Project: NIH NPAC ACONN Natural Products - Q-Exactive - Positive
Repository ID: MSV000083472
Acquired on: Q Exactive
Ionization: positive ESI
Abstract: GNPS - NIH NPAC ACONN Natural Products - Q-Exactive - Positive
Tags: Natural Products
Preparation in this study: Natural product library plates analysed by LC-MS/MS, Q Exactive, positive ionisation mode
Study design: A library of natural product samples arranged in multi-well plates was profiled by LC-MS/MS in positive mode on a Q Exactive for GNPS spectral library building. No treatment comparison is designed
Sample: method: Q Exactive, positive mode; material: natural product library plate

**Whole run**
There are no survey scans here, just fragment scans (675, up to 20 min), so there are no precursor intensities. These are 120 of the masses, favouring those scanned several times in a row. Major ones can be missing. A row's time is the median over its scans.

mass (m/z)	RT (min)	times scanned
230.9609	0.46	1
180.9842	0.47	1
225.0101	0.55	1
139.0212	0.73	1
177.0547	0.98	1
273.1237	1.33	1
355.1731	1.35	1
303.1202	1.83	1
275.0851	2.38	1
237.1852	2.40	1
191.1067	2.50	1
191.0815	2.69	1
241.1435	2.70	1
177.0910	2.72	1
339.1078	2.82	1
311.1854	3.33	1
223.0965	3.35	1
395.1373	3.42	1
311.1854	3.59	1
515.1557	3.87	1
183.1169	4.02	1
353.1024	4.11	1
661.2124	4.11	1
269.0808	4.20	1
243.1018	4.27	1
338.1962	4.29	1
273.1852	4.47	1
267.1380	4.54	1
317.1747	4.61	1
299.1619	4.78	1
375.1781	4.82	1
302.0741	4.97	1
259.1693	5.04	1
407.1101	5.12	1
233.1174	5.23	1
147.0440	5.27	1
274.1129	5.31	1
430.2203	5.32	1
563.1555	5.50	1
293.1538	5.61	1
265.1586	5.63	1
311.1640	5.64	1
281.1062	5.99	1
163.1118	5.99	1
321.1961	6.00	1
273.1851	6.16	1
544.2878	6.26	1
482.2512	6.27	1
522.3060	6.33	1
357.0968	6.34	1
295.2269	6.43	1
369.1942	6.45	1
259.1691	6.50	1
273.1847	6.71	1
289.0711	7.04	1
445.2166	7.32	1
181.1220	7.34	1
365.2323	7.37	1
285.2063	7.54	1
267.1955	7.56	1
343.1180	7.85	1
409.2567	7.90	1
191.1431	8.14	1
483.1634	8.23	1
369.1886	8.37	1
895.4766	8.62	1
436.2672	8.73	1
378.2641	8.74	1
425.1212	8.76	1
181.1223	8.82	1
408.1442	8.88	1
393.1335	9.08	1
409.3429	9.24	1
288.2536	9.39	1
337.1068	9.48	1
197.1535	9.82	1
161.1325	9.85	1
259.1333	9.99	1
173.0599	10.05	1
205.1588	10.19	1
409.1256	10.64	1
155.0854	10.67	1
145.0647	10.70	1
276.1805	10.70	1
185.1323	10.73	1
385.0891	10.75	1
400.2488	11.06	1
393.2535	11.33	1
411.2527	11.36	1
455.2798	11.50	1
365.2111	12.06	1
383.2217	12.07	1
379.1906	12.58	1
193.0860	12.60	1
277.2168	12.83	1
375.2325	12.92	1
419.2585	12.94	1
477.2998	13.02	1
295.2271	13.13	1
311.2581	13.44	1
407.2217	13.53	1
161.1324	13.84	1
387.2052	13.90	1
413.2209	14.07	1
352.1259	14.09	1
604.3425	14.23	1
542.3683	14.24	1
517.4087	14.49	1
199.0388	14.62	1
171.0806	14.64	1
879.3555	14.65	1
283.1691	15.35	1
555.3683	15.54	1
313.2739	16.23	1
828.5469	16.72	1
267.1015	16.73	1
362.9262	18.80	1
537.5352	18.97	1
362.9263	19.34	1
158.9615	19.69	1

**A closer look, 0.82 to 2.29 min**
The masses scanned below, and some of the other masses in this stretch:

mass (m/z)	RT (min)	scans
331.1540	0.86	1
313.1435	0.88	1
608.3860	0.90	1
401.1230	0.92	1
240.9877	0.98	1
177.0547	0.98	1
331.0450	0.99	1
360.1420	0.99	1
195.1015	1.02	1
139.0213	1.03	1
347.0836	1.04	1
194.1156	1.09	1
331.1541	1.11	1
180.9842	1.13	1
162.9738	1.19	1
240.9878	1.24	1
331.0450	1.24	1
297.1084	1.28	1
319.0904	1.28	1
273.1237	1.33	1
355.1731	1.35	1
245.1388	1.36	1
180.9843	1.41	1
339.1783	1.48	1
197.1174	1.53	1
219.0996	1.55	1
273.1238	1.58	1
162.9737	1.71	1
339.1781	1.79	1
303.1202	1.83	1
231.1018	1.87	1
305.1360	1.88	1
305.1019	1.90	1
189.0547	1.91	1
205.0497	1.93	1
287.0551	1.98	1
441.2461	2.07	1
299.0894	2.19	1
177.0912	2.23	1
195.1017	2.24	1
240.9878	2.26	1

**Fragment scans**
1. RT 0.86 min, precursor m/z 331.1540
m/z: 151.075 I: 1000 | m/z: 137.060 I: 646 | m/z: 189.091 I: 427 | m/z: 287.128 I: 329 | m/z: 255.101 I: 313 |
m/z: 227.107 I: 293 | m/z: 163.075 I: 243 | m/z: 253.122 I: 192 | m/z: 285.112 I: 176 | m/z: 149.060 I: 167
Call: The ion is C19H23O5+. Estimated probability 1.00.
Annotated peaks:
287.128 C17H19O4+
285.112 C17H17O4+
255.101 C16H15O3+
253.122 C17H17O2+
227.107 C15H15O2+
189.091 C12H13O2+
163.075 C10H11O2+
151.075 C9H11O2+
149.060 C9H9O2+
137.060 C8H9O2+

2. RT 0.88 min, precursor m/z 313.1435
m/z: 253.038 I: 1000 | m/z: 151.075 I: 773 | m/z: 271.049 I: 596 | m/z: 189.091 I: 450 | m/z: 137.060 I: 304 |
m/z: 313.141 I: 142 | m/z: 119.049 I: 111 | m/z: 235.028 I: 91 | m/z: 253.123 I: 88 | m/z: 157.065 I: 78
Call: C19H21O4+; most likely C19H20O4 as [M+H]+. No structure assigned. Estimated probability 0.78.
Annotated peaks:
313.141 C19H21O4+ precursor
253.123 C17H17O2+
189.091 C12H13O2+
157.065 C11H9O+
151.075 C9H11O2+
137.060 C8H9O2+
119.049 C8H7O+

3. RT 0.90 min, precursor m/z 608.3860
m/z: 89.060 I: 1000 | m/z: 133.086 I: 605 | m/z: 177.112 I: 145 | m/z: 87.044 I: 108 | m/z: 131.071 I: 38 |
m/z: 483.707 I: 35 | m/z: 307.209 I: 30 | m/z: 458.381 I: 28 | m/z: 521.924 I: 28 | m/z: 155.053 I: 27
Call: [M+NH4]+ of C26H54O14: HO-PEG13-OH, OCCOCCOCCOCCOCCOCCOCCOCCOCCOCCOCCOCCOCCO. Estimated probability 0.96. Likely class: Organooxygen compounds.
Candidates for C26H54O14 [M+NH4]+, with the chance of each:
HO-PEG13-OH, OCCOCCOCCOCCOCCOCCOCCOCCOCCOCCOCCOCCOCCO (96%)
not listed (4%)
Annotated peaks:
177.112 C8H17O4+
133.086 C6H13O3+
89.060 C4H9O2+
87.044 C4H7O2+

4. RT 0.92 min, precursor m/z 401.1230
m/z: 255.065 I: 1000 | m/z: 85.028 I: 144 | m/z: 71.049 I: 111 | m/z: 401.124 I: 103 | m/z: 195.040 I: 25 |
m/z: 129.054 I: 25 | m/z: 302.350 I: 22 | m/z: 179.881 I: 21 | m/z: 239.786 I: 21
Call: C21H21O8+; most likely C21H20O8 as [M+H]+. No structure assigned. Estimated probability 0.97.
Candidates for C21H20O8 [M+H]+, with the chance of each:
CC1OC(Oc2cc(O)cc3oc(-c4ccccc4)cc(=O)c23)C(O)C(O)C1O (11%)
not listed (89%)
Annotated peaks:
401.124 C21H21O8+ precursor
255.065 C15H11O4+
85.028 C4H5O2+
71.049 C4H7O+

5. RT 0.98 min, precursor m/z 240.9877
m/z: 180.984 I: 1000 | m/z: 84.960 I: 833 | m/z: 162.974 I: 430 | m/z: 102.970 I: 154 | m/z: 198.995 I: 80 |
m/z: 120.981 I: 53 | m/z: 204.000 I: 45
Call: Likely inorganic or metal-containing ion. This scan alone may not settle the call. Estimated probability 0.78.

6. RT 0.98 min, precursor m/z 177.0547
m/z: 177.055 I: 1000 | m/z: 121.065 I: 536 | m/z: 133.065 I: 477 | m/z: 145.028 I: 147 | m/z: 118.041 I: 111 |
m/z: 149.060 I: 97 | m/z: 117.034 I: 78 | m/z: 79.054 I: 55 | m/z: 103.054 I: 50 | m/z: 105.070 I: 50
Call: [M+H]+ of C10H8O3. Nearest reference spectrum herniarin, COc1ccc2ccc(=O)oc2c1; the fit is partial, so an isomer is as likely.
Annotated peaks:
177.055 C10H9O3+ precursor
149.060 C9H9O2+
133.065 C9H9O+
121.065 C8H9O+
118.041 C8H6O+•
105.070 C8H9+
103.054 C8H7+
79.054 C6H7+

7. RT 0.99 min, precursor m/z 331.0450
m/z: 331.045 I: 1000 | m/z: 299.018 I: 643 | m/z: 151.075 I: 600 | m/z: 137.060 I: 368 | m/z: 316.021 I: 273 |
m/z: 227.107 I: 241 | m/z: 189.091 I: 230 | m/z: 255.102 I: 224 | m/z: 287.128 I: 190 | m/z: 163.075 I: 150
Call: Tentative composition C16H11O8+.

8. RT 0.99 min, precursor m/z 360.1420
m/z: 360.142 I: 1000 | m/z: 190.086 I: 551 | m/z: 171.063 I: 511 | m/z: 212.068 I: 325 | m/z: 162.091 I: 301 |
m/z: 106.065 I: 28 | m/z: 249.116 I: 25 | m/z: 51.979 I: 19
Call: Small ions: 106.065 C7H8N+. Ranked ion formulas (unconfirmed): C17H23NNaO6+, score 0.27.

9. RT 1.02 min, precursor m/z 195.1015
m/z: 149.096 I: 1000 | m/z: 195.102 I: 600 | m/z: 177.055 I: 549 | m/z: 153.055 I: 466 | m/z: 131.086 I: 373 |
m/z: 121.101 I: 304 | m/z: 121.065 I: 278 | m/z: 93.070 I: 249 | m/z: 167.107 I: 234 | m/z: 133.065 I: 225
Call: C11H15O3+; most likely C11H14O3 as [M+H]+. No structure assigned. Estimated probability 0.74.
Annotated peaks:
195.102 C11H15O3+ precursor
167.107 C10H15O2+
153.055 C8H9O3+
149.096 C10H13O+
133.065 C9H9O+
131.086 C10H11+
121.101 C9H13+
121.065 C8H9O+
93.070 C7H9+

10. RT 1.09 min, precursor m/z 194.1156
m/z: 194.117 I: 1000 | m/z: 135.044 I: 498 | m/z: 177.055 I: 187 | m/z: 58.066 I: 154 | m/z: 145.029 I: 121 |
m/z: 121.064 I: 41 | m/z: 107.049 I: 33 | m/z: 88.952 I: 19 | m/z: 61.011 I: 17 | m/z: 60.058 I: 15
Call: Tentative composition C11H16NO2+. Estimated probability 0.81.
Candidates for C11H15NO2 [M+H]+, with the chance of each:
Butyl 4-aminobenzoate, CCCCOC(=O)c1ccc(N)cc1 (14%)
CNC(C)Cc1cccc(C(=O)O)c1 (in silico) (3%)
not listed (83%)
Annotated peaks:
194.117 C11H16NO2+ precursor
135.044 C8H7O2+
121.064 C8H9O+
107.049 C7H7O+
58.066 C3H8N+

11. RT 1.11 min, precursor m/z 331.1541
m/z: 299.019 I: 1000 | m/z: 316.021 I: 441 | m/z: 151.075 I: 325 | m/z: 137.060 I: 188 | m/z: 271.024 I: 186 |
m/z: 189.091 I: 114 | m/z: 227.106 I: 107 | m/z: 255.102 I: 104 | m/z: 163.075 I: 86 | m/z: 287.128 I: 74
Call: C19H23O5+; most likely C19H22O5 as [M+H]+. No structure assigned.

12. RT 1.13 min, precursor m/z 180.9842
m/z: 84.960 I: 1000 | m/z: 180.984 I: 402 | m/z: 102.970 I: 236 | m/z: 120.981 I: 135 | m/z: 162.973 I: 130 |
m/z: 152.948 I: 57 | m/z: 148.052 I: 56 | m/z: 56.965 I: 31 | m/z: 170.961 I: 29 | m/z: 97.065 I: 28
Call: Likely inorganic or metal-containing ion. Estimated probability 0.80.

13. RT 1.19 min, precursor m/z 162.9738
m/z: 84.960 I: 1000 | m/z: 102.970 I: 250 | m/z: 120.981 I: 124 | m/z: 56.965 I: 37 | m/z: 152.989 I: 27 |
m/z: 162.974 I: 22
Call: Likely inorganic or metal-containing ion. Estimated probability 0.80.

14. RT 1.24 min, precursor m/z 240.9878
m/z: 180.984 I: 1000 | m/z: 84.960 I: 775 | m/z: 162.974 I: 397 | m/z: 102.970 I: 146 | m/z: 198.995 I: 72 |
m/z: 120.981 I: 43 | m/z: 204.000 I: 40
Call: Likely inorganic or metal-containing ion. This scan alone may not settle the call. Estimated probability 0.78.

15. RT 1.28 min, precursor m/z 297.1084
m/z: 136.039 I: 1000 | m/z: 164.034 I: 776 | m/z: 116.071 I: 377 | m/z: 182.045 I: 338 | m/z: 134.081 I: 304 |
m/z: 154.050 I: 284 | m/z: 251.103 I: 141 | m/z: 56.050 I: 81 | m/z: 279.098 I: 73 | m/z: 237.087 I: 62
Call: Formula C13H16N2O6, ion [M+H]+. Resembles methyl 2-[(3-formamido-2-hydroxybenzoyl)amino]-3-hydroxybutanoate (COC(=O)C(NC(=O)c1cccc(NC=O)c1O)C(C)O) but not peak for peak; possibly an isomer. Compound class: Benzene and substituted derivatives.
Annotated peaks:
279.098 C13H15N2O5+
251.103 C12H15N2O4+
237.087 C11H13N2O4+
182.045 C8H8NO4+
164.034 C8H6NO3+
154.050 C7H8NO3+
136.039 C7H6NO2+
134.081 C5H12NO3+
116.071 C5H10NO2+

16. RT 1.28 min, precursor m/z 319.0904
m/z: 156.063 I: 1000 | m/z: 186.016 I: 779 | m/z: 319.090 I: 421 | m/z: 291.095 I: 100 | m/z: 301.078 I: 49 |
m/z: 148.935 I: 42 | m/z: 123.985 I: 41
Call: Comes out with scan 15, and together they fit one molecule, C13H16N2O6, as [M+H]+ there and [M+Na]+ here. Without that clue: Tentatively COC(=O)C(NC(=O)c1cccc(NC=O)c1O)C(C)O (C13H16N2O6, [M+Na]+). Estimated probability 0.59. Likely class: Benzene and substituted derivatives.
Candidates for C13H16N2O6 [M+Na]+, with the chance of each:
COC(=O)C(NC(=O)c1cccc(NC=O)c1O)C(C)O (59%)
not listed (41%)
Annotated peaks:
319.090 C13H16N2NaO6+ precursor
291.095 C12H16N2NaO5+
186.016 C8H5NNaO3+
156.063 C5H11NNaO3+

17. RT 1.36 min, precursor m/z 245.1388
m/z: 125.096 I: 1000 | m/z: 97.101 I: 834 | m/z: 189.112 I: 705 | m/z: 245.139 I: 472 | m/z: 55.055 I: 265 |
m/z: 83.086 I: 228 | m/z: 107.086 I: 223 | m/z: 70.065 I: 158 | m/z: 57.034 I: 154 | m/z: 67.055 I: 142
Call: Neutral losses: C6H10O5 to 83.086. Small ions: 125.096 C8H13O+, 107.086 C8H11+, 97.101 C7H13+, 83.086 C6H11+, 70.065 C4H8N+, 67.055 C5H7+, 57.034 C3H5O+, 55.055 C4H7+.

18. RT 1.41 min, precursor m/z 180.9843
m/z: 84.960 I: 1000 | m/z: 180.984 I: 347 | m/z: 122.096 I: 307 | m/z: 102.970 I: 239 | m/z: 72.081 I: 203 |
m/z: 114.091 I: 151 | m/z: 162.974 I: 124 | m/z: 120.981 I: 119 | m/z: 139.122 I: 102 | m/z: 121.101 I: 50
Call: Reads as calcium adduct ion (CaC3H9O4S+). Estimated probability 0.82.

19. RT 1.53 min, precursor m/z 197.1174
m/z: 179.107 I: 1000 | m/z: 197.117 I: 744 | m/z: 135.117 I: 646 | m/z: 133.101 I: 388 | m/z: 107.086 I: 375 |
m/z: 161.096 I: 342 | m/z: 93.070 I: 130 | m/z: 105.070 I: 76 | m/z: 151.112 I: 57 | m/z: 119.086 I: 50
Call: Putatively Loliolide (C11H16O3, [M+H]+): CC1(C)CC(O)CC2(C)OC(=O)C=C12. Compound class: Benzofurans.
Annotated peaks:
197.117 C11H17O3+ precursor
179.107 C11H15O2+
161.096 C11H13O+
151.112 C10H15O+
135.117 C10H15+
133.101 C10H13+
119.086 C9H11+
107.086 C8H11+
105.070 C8H9+
93.070 C7H9+

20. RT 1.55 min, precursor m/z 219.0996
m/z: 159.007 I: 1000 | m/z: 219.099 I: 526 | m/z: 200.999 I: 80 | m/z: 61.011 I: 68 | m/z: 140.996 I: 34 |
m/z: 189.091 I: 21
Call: Appears at about the same time as scan 19, and together they fit one molecule, C11H16O3, as [M+H]+ there and [M+Na]+ here. So this ion is probably C11H16NaO3+.

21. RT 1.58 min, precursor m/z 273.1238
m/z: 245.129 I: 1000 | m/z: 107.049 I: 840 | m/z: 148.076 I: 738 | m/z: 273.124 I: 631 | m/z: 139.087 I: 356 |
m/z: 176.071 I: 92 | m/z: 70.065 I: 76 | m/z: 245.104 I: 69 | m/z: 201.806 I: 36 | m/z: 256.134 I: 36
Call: Putatively 3-[(4-hydroxyphenyl)methylidene]-2-methyl-6,7,8,8a-tetrahydropyrrolo[1,2-a]pyrazine-1,4-dione (C15H16N2O3, [M+H]+): CN1C(=O)C2CCCN2C(=O)C1=Cc1ccc(O)cc1 No standard was run, so an isomer is possible.
Annotated peaks:
273.124 C15H17N2O3+ precursor
245.129 C14H17N2O2+
176.071 C10H10NO2+
148.076 C9H10NO+
139.087 C7H11N2O+
107.049 C7H7O+
70.065 C4H8N+ pyrrolinium (proline/pyrrolidine immonium)

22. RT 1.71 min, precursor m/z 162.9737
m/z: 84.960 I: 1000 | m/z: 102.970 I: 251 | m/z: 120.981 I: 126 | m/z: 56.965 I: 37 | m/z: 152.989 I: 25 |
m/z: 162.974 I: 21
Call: Likely inorganic or metal-containing ion. Estimated probability 0.80.

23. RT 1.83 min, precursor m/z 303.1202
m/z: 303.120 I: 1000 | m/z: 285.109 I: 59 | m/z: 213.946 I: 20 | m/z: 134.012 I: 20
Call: C15H20NaO5+; most likely C15H20O5 as [M+Na]+. No structure assigned. Estimated probability 0.75.
Annotated peaks:
303.120 C15H20NaO5+ precursor
285.109 C15H18NaO4+

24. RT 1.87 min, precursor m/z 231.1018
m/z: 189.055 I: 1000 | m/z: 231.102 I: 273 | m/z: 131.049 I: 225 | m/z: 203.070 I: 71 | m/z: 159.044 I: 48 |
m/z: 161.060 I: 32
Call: The ion is C14H15O3+. Estimated probability 1.00. Likely class: Coumarins and derivatives.
Annotated peaks:
231.102 C14H15O3+ precursor
203.070 C12H11O3+
189.055 C11H9O3+
159.044 C10H7O2+
131.049 C9H7O+

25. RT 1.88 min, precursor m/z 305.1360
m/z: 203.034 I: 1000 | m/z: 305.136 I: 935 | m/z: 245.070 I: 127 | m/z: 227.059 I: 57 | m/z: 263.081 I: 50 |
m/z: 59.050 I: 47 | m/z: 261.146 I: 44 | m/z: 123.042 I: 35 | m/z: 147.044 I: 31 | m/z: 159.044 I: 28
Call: C15H22NaO5+; most likely C15H22O5 as [M+Na]+. No structure assigned.

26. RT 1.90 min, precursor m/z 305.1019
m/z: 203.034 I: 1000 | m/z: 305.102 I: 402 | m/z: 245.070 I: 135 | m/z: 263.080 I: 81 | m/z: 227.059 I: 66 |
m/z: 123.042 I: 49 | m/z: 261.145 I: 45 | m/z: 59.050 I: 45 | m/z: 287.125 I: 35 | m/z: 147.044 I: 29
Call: The ion is C16H17O6+. Estimated probability 1.00.
Candidates for C16H16O6 [M+H]+, with the chance of each:
Oxypeucedanin, CC(C)(O)C(O)COc1c2ccoc2cc2oc(=O)ccc12 (14%)
Heraclenol, CC(C)(O)C(O)COc1c2occc2cc2ccc(=O)oc12 (3%)
not listed (83%)
Annotated peaks:
305.102 C16H17O6+ precursor
203.034 C11H7O4+
59.050 C3H7O+

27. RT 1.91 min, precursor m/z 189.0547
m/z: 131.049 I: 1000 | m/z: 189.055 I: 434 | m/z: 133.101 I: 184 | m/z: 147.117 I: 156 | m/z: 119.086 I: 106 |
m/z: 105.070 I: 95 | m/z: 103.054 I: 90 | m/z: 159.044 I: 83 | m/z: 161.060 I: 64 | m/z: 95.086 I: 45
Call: The ion is C11H9O3+. Estimated probability 1.00.
Candidates for C11H10O4 [M+H-H2O]+, with the chance of each:
8-(hydroxymethyl)-7-methoxy-2H-chromen-2-one, COc1ccc2ccc(=O)oc2c1CO (11%)
not listed (89%)
Annotated peaks:
189.055 C11H9O3+ precursor
161.060 C10H9O2+
159.044 C10H7O2+
131.049 C9H7O+
105.070 C8H9+
103.054 C8H7+

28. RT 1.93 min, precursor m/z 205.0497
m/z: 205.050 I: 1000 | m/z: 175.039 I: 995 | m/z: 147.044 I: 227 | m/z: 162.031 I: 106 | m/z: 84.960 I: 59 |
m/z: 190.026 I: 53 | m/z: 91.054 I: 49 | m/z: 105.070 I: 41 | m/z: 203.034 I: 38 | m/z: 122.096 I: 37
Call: The ion is C11H9O4+. Estimated probability 1.00.
Annotated peaks:
205.050 C11H9O4+ precursor
175.039 C10H7O3+
162.031 C9H6O3+•
147.044 C9H7O2+
105.070 C8H9+
91.054 C7H7+

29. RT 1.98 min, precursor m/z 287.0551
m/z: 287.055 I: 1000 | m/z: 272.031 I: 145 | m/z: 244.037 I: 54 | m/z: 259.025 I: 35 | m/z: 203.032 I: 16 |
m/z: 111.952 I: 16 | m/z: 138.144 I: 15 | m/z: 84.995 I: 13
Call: The ion is C15H11O6+. Estimated probability 0.99.
Annotated peaks:
287.055 C15H11O6+ precursor
272.031 C14H8O6+•
259.025 C13H7O6+
244.037 C13H8O5+•

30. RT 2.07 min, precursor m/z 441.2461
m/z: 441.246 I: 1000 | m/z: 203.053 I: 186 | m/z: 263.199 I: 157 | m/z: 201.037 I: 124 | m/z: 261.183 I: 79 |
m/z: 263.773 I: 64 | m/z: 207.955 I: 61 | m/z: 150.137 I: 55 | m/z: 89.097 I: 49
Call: C21H38NaO8+; most likely C21H38O8 as [M+Na]+. No structure assigned. Estimated probability 0.95.
Annotated peaks:
441.246 C21H38NaO8+ precursor
263.199 C15H28NaO2+
261.183 C15H26NaO2+
203.053 C6H12NaO6+
201.037 C6H10NaO6+

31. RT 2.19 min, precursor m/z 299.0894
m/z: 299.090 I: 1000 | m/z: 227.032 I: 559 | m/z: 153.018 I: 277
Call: Tentative composition C15H16NaO5+. Estimated probability 0.80.
Annotated peaks:
299.090 C15H16NaO5+ precursor
227.032 C11H8NaO4+
153.018 C7H5O4+

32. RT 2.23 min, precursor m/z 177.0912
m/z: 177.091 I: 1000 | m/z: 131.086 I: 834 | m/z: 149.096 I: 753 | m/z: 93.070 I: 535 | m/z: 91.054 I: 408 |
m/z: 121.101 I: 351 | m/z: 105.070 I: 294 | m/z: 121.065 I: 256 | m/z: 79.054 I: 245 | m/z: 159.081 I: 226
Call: The ion is C11H13O2+. Estimated probability 1.00.
Annotated peaks:
177.091 C11H13O2+ precursor
159.081 C11H11O+
149.096 C10H13O+
131.086 C10H11+
121.101 C9H13+
121.065 C8H9O+
105.070 C8H9+
93.070 C7H9+
91.054 C7H7+
79.054 C6H7+

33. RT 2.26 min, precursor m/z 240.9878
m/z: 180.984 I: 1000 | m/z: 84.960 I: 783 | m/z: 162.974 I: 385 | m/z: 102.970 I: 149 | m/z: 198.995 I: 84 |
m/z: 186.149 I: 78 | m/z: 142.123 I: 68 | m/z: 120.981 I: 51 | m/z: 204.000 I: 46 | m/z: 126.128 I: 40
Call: Likely inorganic or metal-containing ion. Estimated probability 0.80.

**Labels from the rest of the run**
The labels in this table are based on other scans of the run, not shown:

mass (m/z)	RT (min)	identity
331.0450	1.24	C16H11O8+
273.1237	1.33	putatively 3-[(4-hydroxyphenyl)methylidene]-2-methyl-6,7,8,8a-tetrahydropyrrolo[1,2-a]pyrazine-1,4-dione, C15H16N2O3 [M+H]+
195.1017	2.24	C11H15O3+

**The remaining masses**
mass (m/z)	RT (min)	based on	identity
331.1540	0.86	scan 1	C19H23O5+
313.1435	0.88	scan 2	probably C19H20O4 [M+H]+
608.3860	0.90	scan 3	HO-PEG13-OH, C26H54O14 [M+NH4]+, usually a lab contaminant
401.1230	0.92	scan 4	probably C21H20O8 [M+H]+
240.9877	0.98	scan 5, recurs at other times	probably an inorganic or metal-containing ion (perhaps background, or a peak's tail)
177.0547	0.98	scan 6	tentatively herniarin or an isomer, C10H8O3 [M+H]+
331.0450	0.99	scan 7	tentatively C16H11O8+
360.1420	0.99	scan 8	not assigned
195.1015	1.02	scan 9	probably C11H14O3 [M+H]+
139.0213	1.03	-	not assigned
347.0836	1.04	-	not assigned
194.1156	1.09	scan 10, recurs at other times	tentatively C11H16NO2+ (perhaps background, or a peak's tail)
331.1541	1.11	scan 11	probably C19H22O5 [M+H]+
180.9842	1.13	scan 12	probably an inorganic or metal-containing ion
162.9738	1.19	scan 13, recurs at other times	probably an inorganic or metal-containing ion (perhaps background, or a peak's tail)
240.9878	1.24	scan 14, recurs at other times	probably an inorganic or metal-containing ion (perhaps background, or a peak's tail)
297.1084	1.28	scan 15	tentatively methyl 2-[(3-formamido-2-hydroxybenzoyl)amino]-3-hydroxybutanoate or an isomer, C13H16N2O6 [M+H]+
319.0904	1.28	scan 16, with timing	tentatively COC(=O)C(NC(=O)c1cccc(NC=O)c1O)C(C)O, C13H16N2O6 [M+Na]+, though it may just be [M+Na]+ of the molecule that gives 297.1084 (C13H16N2O6)
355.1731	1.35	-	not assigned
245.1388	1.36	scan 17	not assigned
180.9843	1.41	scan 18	probably a calcium adduct ion
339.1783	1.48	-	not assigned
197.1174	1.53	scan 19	putatively Loliolide, C11H16O3 [M+H]+
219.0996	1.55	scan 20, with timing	probably [M+Na]+ of the molecule that gives 197.1174 (putatively Loliolide)
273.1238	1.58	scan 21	putatively 3-[(4-hydroxyphenyl)methylidene]-2-methyl-6,7,8,8a-tetrahydropyrrolo[1,2-a]pyrazine-1,4-dione, C15H16N2O3 [M+H]+
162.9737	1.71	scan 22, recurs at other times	probably an inorganic or metal-containing ion (perhaps background, or a peak's tail)
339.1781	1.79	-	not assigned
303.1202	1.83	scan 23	probably C15H20O5 [M+Na]+
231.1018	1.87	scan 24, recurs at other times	C14H15O3+ (perhaps background, or a peak's tail)
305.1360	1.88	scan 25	probably C15H22O5 [M+Na]+
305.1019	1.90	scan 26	C16H17O6+
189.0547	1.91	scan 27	C11H9O3+
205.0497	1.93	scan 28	C11H9O4+
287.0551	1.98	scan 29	C15H11O6+
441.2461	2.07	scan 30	probably C21H38O8 [M+Na]+
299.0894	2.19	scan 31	tentatively C15H16NaO5+
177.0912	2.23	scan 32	C11H13O2+
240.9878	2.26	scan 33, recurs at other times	probably an inorganic or metal-containing ion (perhaps background, or a peak's tail)

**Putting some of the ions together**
- At 1.53 min, 2 masses probably come from one molecule, putatively Loliolide (C11H16O3): 197.1174 [M+H]+ and 219.0996 [M+Na]+.